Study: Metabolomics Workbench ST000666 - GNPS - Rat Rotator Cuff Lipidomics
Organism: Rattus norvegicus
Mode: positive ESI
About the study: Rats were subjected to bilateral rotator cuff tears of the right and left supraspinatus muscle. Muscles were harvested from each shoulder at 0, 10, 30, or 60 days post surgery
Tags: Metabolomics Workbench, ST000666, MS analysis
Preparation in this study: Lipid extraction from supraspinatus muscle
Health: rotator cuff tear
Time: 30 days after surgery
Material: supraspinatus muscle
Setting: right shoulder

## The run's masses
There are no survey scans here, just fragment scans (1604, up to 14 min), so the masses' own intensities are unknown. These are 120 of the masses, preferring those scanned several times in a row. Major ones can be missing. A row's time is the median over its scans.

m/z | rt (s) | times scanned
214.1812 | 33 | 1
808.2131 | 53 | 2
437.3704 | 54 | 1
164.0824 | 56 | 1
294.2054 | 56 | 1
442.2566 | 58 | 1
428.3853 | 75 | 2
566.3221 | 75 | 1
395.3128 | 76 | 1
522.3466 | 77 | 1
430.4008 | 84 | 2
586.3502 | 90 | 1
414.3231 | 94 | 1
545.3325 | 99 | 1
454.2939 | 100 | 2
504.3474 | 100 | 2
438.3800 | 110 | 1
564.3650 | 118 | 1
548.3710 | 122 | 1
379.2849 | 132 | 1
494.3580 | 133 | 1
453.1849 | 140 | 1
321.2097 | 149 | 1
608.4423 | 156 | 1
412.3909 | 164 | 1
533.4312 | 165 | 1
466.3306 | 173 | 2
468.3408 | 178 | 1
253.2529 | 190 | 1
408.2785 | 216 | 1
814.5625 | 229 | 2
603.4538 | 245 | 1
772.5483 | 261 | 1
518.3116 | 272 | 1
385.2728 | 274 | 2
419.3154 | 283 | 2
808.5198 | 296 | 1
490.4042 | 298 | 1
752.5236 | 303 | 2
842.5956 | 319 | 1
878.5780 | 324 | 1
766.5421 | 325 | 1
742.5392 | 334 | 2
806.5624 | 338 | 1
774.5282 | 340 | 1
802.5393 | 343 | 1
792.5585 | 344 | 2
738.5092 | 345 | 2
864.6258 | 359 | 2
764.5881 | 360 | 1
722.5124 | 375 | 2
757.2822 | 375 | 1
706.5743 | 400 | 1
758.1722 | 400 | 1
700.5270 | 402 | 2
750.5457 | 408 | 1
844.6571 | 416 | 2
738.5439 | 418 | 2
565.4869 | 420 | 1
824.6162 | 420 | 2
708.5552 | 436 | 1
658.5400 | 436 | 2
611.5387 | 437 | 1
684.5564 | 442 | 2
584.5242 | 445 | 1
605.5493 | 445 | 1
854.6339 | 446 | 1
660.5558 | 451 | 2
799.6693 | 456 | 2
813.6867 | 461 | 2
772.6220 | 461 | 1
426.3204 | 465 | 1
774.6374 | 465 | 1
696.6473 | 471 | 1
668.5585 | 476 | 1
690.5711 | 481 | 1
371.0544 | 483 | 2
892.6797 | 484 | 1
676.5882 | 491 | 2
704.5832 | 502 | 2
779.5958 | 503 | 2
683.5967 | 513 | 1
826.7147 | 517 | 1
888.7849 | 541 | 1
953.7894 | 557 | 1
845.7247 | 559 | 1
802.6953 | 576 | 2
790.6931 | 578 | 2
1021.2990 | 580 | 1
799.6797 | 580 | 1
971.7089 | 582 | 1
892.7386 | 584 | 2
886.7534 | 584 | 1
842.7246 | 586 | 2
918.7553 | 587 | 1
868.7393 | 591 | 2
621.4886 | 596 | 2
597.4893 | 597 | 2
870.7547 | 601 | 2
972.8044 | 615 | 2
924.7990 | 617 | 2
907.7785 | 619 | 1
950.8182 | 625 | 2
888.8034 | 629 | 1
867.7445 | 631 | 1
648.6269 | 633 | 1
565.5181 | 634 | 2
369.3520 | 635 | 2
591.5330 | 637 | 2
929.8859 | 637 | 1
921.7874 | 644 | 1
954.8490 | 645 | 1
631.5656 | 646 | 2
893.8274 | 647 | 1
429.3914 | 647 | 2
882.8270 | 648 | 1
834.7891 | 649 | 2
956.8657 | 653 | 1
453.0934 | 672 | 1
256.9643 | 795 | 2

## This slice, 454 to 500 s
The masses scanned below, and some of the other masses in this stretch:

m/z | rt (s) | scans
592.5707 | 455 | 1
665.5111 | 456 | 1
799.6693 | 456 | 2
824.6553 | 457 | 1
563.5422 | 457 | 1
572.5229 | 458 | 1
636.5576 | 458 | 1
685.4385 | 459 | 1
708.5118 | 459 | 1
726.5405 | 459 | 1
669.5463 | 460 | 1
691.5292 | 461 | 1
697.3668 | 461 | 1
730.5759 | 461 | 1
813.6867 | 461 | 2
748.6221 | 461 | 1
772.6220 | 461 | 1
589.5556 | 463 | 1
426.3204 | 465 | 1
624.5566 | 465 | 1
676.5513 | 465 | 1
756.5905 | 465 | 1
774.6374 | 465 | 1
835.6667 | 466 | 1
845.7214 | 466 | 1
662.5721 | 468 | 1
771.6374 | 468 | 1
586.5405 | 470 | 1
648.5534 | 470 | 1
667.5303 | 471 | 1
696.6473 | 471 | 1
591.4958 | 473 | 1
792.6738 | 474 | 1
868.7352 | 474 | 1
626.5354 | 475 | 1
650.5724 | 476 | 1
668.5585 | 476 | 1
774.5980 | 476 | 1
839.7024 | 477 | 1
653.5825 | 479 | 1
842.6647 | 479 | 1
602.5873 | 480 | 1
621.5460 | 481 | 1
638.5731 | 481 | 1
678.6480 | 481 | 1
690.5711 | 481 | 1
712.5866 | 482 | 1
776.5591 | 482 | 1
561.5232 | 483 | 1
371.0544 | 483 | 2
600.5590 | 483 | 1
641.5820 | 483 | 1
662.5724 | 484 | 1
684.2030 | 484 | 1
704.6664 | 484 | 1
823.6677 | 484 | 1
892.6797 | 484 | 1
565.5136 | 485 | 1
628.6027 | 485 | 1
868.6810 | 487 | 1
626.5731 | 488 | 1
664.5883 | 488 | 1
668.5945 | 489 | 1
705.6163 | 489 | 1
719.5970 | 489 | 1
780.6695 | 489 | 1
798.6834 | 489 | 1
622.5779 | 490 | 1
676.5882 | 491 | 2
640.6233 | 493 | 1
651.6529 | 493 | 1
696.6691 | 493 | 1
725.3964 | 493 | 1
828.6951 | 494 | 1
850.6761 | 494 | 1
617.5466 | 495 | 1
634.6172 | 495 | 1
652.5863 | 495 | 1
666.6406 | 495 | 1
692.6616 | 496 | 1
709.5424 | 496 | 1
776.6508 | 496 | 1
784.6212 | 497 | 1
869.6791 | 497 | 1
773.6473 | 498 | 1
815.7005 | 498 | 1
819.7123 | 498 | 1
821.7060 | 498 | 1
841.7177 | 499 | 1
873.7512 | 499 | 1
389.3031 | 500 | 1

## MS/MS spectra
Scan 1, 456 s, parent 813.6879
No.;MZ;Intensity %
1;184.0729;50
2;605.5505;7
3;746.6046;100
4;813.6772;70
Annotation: Fragments are those of a sphingomyelin. Mass fits SM 42:2;O2, C47H93N2O6P, as [M+H]+. Only the total of carbons and double bonds is known.
Fragment ions:
  184.0729 = C5H15NO4P+
  813.6772 = C47H94N2O6P+ precursor

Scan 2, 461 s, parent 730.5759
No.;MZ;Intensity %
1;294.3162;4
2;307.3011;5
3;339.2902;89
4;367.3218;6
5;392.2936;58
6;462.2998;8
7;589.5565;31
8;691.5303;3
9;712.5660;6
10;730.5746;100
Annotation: Composition C41H81NO7P+; not identified further. (p = 1.00). Likely class: Glycerophospholipids.
Fragment ions:
  294.3162 = C20H40N+
  307.3011 = C21H39O+
  339.2902 = C21H39O3+
  367.3218 = C23H43O3+
  462.2998 = C23H45NO6P+
  589.5565 = C39H73O3+
  712.5660 = C41H79NO6P+
  730.5746 = C41H81NO7P+ precursor

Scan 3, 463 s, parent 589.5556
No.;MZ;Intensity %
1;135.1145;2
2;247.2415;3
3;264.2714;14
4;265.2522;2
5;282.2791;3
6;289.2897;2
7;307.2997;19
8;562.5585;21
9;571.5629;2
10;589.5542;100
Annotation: No confident formula. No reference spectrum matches.

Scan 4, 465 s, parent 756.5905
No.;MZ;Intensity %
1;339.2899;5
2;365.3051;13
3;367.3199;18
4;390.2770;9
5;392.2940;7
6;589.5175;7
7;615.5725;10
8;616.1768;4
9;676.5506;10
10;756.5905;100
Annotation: Composition C43H83NO7P+; not identified further. (p = 0.95).
Fragment ions:
  339.2899 = C21H39O3+
  365.3051 = C23H41O3+
  367.3199 = C23H43O3+
  589.5175 = C38H69O4+
  615.5725 = C41H75O3+
  756.5905 = C43H83NO7P+ precursor

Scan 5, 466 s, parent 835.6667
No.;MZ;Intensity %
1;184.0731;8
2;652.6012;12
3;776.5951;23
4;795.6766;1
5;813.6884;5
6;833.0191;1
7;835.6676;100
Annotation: Comes out with scan 1, and the two masses fit one molecule, C47H93N2O6P, as [M+H]+ there and [M+Na]+ here. Lipid SM 42:2;O2 (C47H93N2O6P, [M+Na]+); chains and positions are not fixed. (p = 0.94).
Fragment ions:
  776.5951 = C44H84NNaO6P+
  835.6676 = C47H93N2NaO6P+ precursor

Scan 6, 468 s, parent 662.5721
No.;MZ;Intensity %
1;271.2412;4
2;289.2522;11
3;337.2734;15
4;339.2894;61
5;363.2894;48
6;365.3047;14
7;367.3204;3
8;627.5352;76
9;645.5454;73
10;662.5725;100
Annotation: DG 18:1_20:3, C41H72O5, [M+NH4]+; diacylglycerol by its class-specific fragments. Double-bond positions are not determined.
Fragment ions:
  271.2412 = C20H31+
  289.2522 = C20H33O+
  337.2734 = C21H37O3+
  339.2894 = C21H39O3+
  363.2894 = C23H39O3+
  365.3047 = C23H41O3+
  627.5352 = C41H71O4+
  645.5454 = C41H73O5+
  662.5725 = C41H76NO5+ precursor

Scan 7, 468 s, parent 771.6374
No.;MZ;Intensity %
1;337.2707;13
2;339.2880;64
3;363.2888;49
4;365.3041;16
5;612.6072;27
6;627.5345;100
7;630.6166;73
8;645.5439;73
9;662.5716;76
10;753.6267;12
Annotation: Ion formula probably C44H88N2O6P+.

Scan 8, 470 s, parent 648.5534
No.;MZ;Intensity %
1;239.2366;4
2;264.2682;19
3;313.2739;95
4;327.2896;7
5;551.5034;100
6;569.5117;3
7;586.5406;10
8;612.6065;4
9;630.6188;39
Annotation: Ion formula probably C40H74NO5+.
Fragment ions:
  239.2366 = C16H31O+
  264.2682 = C18H34N+
  313.2739 = C19H37O3+
  327.2896 = C20H39O3+
  551.5034 = C35H67O4+

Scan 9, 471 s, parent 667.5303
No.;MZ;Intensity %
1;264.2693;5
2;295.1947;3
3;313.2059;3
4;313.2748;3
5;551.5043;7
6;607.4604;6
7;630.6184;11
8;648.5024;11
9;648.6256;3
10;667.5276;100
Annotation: Ion formula probably C41H72NaO5+. This scan alone may not settle the call.

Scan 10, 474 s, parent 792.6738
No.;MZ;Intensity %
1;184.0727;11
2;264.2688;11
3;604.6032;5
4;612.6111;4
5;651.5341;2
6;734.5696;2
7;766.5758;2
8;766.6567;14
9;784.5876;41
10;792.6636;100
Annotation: Ion formula probably C48H90NO7+. This scan alone may not settle the call.

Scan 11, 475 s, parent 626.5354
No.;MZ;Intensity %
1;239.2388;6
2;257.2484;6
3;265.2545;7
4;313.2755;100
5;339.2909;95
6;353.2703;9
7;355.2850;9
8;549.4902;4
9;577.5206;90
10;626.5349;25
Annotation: Composition C37H72NO6+; not identified further. (p = 0.91). Likely class: Glycerolipids.
Fragment ions:
  257.2484 = C16H33O2+
  339.2909 = C21H39O3+
  353.2703 = C21H37O4+
  355.2850 = C21H39O4+
  549.4902 = C35H65O4+
  626.5349 = C37H72NO6+ precursor

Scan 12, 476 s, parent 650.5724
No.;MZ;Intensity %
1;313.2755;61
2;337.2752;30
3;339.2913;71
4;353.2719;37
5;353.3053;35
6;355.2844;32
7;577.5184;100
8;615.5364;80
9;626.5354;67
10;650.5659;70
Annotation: The ion is best explained as C40H76NO5+.
Fragment ions:
  337.2752 = C21H37O3+
  353.2719 = C24H35NO+•
  353.3053 = C22H41O3+
  355.2844 = C21H39O4+
  577.5184 = C37H69O4+
  615.5364 = C40H71O4+
  650.5659 = C40H76NO5+ precursor

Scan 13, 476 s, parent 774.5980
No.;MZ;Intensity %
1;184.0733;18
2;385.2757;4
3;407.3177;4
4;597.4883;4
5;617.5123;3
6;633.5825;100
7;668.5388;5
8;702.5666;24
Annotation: Composition C43H85NO8P+; not identified further. (p = 0.99). Likely class: Glycerophospholipids.
Fragment ions:
  184.0733 = C5H15NO4P+
  633.5825 = C41H77O4+
  668.5388 = C39H75NO5P+

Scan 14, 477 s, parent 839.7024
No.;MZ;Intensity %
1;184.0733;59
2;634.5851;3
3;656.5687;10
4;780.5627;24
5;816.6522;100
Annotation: SM 44:3;O2, C49H95N2O6P, [M+H]+; sphingomyelin by its class-specific fragments.
Fragment ions:
  184.0733 = C5H15NO4P+

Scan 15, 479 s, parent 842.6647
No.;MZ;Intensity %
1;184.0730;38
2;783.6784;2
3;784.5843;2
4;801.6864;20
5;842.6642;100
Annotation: Lipid: PC 40:2 (C48H92NO8P, [M+H]+). Sum composition; the individual chains are not resolved.
Fragment ions:
  184.0730 = C5H15NO4P+
  784.5843 = C44H83NO8P+
  842.6642 = C48H93NO8P+ precursor

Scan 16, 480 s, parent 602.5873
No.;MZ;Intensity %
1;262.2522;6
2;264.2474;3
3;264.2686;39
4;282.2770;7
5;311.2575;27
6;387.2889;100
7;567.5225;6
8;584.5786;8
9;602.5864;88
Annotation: Lipid: Cer 18:1;O2/22:1 (C40H77NO3, [M+H-H2O]+). Double-bond positions are not determined.
Fragment ions:
  262.2522 = C18H32N+
  264.2686 = C18H34N+
  584.5786 = C40H74NO+
  602.5864 = C40H76NO2+ precursor

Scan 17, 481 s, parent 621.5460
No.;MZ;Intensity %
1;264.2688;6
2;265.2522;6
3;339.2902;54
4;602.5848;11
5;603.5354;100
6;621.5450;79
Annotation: Composition C39H73O5+; not identified further. (p = 1.00).
Fragment ions:
  265.2522 = C18H33O+
  339.2902 = C21H39O3+
  603.5354 = C39H71O4+
  621.5450 = C39H73O5+ precursor

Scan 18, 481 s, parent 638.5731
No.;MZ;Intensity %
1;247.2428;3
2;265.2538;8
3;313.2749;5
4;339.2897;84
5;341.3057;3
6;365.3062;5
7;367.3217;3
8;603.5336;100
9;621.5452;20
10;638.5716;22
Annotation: The fragments point to diacylglycerol: DG 18:1_18:1, C39H72O5, [M+NH4]+.
Fragment ions:
  265.2538 = C18H33O+
  313.2749 = C19H37O3+
  339.2897 = C21H39O3+
  365.3062 = C23H41O3+
  603.5336 = C39H71O4+
  621.5452 = C39H73O5+
  638.5716 = C39H76NO5+ precursor

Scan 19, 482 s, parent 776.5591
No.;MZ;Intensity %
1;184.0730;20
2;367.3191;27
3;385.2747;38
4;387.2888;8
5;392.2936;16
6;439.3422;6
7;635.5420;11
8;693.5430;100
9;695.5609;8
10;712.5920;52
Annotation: Ion formula probably C45H79NO7P+.

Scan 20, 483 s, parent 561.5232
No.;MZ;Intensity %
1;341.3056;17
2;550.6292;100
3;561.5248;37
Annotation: Reads as inorganic or metal-containing ion. (p = 0.65)

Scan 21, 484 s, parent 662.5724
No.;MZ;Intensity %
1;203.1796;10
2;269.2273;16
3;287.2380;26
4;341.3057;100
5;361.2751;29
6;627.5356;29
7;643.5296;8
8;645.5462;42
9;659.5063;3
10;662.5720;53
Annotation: [M+NH4]+ of DG 18:0_20:4, C41H72O5 (rule-based lipid annotation).
Fragment ions:
  203.1796 = C15H23+
  269.2273 = C20H29+
  287.2380 = C20H31O+
  341.3057 = C21H41O3+
  361.2751 = C23H37O3+
  627.5356 = C41H71O4+
  645.5462 = C41H73O5+
  662.5720 = C41H76NO5+ precursor

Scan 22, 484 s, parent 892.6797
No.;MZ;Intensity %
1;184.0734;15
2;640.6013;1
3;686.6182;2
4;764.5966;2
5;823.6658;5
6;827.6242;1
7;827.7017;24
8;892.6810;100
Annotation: Fragments are those of a phosphatidylcholine. Mass fits PC 44:5, C52H94NO8P, as [M+H]+.
Fragment ions:
  184.0734 = C5H15NO4P+
  686.6182 = C41H85NO4P+
  764.5966 = C45H83NO6P+
  892.6810 = C52H95NO8P+ precursor

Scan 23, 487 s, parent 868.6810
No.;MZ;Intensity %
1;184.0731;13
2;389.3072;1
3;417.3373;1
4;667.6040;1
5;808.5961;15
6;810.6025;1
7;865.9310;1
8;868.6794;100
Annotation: phosphatidylcholine; PC 42:3; C50H94NO8P; [M+H]+. Only the total of carbons and double bonds is known.
Fragment ions:
  184.0731 = C5H15NO4P+
  417.3373 = C27H45O3+
  667.6040 = C45H79O3+
  808.5961 = C47H85O8P+•
  868.6794 = C50H95NO8P+ precursor

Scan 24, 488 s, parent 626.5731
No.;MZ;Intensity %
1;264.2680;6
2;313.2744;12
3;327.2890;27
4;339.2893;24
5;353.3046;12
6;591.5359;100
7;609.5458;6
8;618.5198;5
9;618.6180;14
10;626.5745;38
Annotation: Fragments are those of a diacylglycerol. Mass fits DG 35:1, C38H72O5, as [M+NH4]+. Only the total of carbons and double bonds is known.
Fragment ions:
  264.2680 = C18H34N+
  313.2744 = C19H37O3+
  327.2890 = C20H39O3+
  339.2893 = C21H39O3+
  353.3046 = C22H41O3+
  591.5359 = C38H71O4+
  609.5458 = C38H73O5+
  626.5745 = C38H76NO5+ precursor

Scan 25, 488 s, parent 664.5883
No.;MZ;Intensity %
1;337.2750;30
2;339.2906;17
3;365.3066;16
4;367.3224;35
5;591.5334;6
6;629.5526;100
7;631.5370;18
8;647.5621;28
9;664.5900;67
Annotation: DG 38:3, C41H74O5, [M+NH4]+; diacylglycerol by its class-specific fragments. Sum composition; the individual chains are not resolved.
Fragment ions:
  337.2750 = C21H37O3+
  339.2906 = C21H39O3+
  365.3066 = C23H41O3+
  367.3224 = C23H43O3+
  591.5334 = C38H71O4+
  629.5526 = C41H73O4+
  647.5621 = C41H75O5+
  664.5900 = C41H78NO5+ precursor

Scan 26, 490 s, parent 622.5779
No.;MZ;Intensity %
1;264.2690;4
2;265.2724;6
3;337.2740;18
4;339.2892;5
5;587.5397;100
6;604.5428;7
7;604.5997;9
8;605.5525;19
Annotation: Likely formula C39H72O4 ([M+NH4]+, ion C39H76NO4+). (p = 0.98).
Fragment ions:
  264.2690 = C18H34N+
  337.2740 = C21H37O3+
  339.2892 = C21H39O3+
  587.5397 = C39H71O3+
  605.5525 = C39H73O4+

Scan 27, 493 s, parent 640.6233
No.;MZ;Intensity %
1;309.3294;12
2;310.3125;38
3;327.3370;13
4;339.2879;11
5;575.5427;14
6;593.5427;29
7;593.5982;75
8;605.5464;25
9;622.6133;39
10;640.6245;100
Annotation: Ion formula probably C40H82NO4+.

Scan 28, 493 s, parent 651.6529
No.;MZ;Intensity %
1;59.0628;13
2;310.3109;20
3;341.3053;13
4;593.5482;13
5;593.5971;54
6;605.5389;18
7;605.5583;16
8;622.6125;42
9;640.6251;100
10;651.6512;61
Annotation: Reads as inorganic or metal-containing ion. (p = 0.80)

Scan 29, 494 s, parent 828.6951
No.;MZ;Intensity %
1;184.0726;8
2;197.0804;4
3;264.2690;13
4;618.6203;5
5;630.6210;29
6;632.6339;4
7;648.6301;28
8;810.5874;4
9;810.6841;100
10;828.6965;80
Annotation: Composition C48H94NO9+; not identified further. (p = 1.00).
Fragment ions:
  264.2690 = C18H34N+
  618.6203 = C41H80NO2+
  630.6210 = C42H80NO2+
  632.6339 = C42H82NO2+
  648.6301 = C42H82NO3+
  810.6841 = C48H92NO8+
  828.6965 = C48H94NO9+ precursor

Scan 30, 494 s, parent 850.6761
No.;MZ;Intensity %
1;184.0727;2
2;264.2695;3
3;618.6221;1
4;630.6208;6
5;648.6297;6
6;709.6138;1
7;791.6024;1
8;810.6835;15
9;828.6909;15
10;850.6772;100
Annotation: Likely the lipid HexCer 42:1;O3 (C48H93NO9, [M+Na]+). (p = 0.79).
Fragment ions:
  264.2695 = C18H34N+
  630.6208 = C42H80NO2+
  791.6024 = C45H84NaO9+
  850.6772 = C48H93NNaO9+ precursor

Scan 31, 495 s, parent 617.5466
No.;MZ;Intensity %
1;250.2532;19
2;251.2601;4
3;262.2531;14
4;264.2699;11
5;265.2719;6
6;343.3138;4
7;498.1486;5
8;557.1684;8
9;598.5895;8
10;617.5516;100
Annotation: Tentative formulas, best first: C35H73N2O6+, score 0.08. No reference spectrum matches.

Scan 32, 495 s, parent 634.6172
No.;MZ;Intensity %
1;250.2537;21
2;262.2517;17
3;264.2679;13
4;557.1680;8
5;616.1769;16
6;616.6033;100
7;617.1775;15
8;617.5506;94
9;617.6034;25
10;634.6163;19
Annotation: Composition C41H80NO3+; not identified further. This scan alone may not settle the call.

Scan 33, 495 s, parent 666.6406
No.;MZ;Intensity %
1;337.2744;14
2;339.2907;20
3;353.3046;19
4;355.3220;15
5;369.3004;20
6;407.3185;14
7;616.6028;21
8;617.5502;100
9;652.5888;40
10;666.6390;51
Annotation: Ion formula probably C42H84NO4+.

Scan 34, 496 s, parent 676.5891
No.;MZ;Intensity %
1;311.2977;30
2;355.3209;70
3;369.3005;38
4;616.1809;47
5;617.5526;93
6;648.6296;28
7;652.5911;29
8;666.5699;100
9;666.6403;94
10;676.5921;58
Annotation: No confident formula. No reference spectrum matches.

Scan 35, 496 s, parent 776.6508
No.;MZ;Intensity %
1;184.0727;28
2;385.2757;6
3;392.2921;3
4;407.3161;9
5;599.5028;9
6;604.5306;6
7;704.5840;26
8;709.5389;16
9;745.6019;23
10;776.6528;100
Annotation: Level 3: PC O-36:0 | C44H90NO7P | [M+H]+.
Fragment ions:
  184.0727 = C5H15NO4P+
  392.2921 = C20H43NO4P+
  407.3161 = C25H43O4+
  704.5840 = C44H81O4P+•
  776.6528 = C44H91NO7P+ precursor

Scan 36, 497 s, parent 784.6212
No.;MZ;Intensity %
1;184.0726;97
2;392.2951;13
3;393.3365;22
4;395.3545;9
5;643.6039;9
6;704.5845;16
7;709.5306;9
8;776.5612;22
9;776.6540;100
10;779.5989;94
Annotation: Ion formula probably C45H87NO7P+.

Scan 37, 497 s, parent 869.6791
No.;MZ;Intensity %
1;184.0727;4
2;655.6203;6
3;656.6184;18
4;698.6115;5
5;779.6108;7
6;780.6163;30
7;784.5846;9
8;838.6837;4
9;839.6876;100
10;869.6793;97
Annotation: Ion formula probably C49H94N2O8P+. This scan alone may not settle the call.

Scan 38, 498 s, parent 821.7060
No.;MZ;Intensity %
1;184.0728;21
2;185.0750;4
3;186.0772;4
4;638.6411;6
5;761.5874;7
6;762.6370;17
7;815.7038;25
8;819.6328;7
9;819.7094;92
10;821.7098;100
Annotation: Ion formula probably C46H98N2O7P+. This scan alone may not settle the call.

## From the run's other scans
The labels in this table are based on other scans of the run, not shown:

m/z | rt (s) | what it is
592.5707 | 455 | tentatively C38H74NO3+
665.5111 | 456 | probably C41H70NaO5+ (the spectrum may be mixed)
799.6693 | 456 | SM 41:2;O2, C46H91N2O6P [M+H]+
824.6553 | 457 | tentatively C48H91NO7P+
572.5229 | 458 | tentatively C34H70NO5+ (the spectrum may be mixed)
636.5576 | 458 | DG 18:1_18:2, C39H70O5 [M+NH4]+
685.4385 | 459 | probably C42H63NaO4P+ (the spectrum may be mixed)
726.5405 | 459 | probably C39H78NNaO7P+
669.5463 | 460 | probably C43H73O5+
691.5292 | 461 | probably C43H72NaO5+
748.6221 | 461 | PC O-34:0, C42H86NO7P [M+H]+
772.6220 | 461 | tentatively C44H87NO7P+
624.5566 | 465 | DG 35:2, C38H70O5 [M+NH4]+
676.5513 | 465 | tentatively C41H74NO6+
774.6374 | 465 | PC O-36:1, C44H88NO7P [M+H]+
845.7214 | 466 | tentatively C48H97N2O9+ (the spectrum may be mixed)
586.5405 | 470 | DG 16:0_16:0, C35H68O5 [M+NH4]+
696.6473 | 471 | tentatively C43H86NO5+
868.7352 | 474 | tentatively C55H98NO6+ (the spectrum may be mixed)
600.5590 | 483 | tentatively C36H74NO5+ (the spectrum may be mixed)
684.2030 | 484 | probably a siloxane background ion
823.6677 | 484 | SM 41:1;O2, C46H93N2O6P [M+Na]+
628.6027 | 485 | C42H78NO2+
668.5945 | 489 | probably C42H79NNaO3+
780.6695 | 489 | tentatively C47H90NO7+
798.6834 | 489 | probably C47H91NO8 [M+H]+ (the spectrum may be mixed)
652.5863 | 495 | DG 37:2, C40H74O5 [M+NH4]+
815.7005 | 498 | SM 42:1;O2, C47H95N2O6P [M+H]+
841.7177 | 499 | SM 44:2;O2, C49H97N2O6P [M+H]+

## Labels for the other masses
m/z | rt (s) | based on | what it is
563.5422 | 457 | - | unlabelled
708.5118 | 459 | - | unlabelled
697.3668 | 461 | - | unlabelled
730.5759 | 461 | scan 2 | C41H81NO7P+
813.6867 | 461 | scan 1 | SM 42:2;O2, C47H93N2O6P [M+H]+
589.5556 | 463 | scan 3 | unlabelled
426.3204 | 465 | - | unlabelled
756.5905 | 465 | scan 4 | C43H83NO7P+
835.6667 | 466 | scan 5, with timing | probably [M+Na]+ of the molecule that gives 813.6867 (SM 42:2;O2)
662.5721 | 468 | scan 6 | DG 18:1_20:3, C41H72O5 [M+NH4]+
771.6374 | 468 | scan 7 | tentatively C44H88N2O6P+
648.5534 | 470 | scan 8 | tentatively C40H74NO5+
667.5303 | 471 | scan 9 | tentatively C41H72NaO5+
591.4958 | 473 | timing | probably [M+Na]+ of the molecule that gives 586.5405 (DG 16:0_16:0)
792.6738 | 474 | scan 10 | tentatively C48H90NO7+
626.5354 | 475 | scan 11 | C37H72NO6+
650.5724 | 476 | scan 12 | C40H76NO5+
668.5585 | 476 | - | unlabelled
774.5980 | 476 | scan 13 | C43H85NO8P+
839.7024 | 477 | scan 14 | SM 44:3;O2, C49H95N2O6P [M+H]+
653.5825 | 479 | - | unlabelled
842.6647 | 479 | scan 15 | PC 40:2, C48H92NO8P [M+H]+
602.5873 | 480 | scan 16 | Cer 18:1;O2/22:1, C40H77NO3 [M+H-H2O]+
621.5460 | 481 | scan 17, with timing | probably [M+H]+ of the molecule that gives 638.5731 (DG 18:1_18:1)
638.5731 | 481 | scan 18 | DG 18:1_18:1, C39H72O5 [M+NH4]+
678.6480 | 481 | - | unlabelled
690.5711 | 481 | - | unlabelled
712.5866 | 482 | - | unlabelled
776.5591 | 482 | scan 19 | tentatively C45H79NO7P+
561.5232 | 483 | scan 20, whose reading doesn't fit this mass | unlabelled
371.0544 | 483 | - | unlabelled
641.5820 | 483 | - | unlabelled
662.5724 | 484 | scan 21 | DG 18:0_20:4, C41H72O5 [M+NH4]+
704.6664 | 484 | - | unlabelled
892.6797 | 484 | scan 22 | PC 44:5, C52H94NO8P [M+H]+
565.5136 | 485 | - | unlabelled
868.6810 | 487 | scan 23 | PC 42:3, C50H94NO8P [M+H]+
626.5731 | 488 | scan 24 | DG 35:1, C38H72O5 [M+NH4]+
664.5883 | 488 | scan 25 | DG 38:3, C41H74O5 [M+NH4]+
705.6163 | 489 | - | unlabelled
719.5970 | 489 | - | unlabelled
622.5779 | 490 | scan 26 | probably C39H72O4 [M+NH4]+
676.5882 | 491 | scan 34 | unlabelled
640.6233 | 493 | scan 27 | tentatively C40H82NO4+
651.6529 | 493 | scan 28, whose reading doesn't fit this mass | unlabelled
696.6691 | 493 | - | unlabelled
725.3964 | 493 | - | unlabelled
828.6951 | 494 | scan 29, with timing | probably [M+H]+ of the molecule that gives 850.6761 (likely HexCer 42:1;O3)
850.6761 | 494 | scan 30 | likely HexCer 42:1;O3, C48H93NO9 [M+Na]+
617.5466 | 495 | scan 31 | unlabelled
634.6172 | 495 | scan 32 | probably C41H80NO3+
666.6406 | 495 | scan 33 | tentatively C42H84NO4+
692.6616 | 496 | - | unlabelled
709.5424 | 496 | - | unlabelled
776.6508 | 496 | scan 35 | PC O-36:0, C44H90NO7P [M+H]+
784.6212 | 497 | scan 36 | tentatively C45H87NO7P+
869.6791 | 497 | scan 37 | tentatively C49H94N2O8P+
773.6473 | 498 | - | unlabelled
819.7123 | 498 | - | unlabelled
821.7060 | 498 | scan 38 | tentatively C46H98N2O7P+
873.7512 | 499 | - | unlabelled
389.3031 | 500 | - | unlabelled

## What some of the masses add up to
- At 461 s, 2 masses probably come from one molecule, SM 42:2;O2 (C47H93N2O6P): 813.6867 [M+H]+ and 835.6667 [M+Na]+.
- At 470 s, 2 masses probably come from one molecule, DG 16:0_16:0 (C35H68O5): 586.5405 [M+NH4]+ and 591.4958 [M+Na]+.
- At 481 s, 2 masses probably come from one molecule, DG 18:1_18:1 (C39H72O5): 638.5731 [M+NH4]+ and 621.5460 [M+H]+.
- At 494 s, 2 masses probably come from one molecule, likely HexCer 42:1;O3 (C48H93NO9): 850.6761 [M+Na]+ and 828.6951 [M+H]+.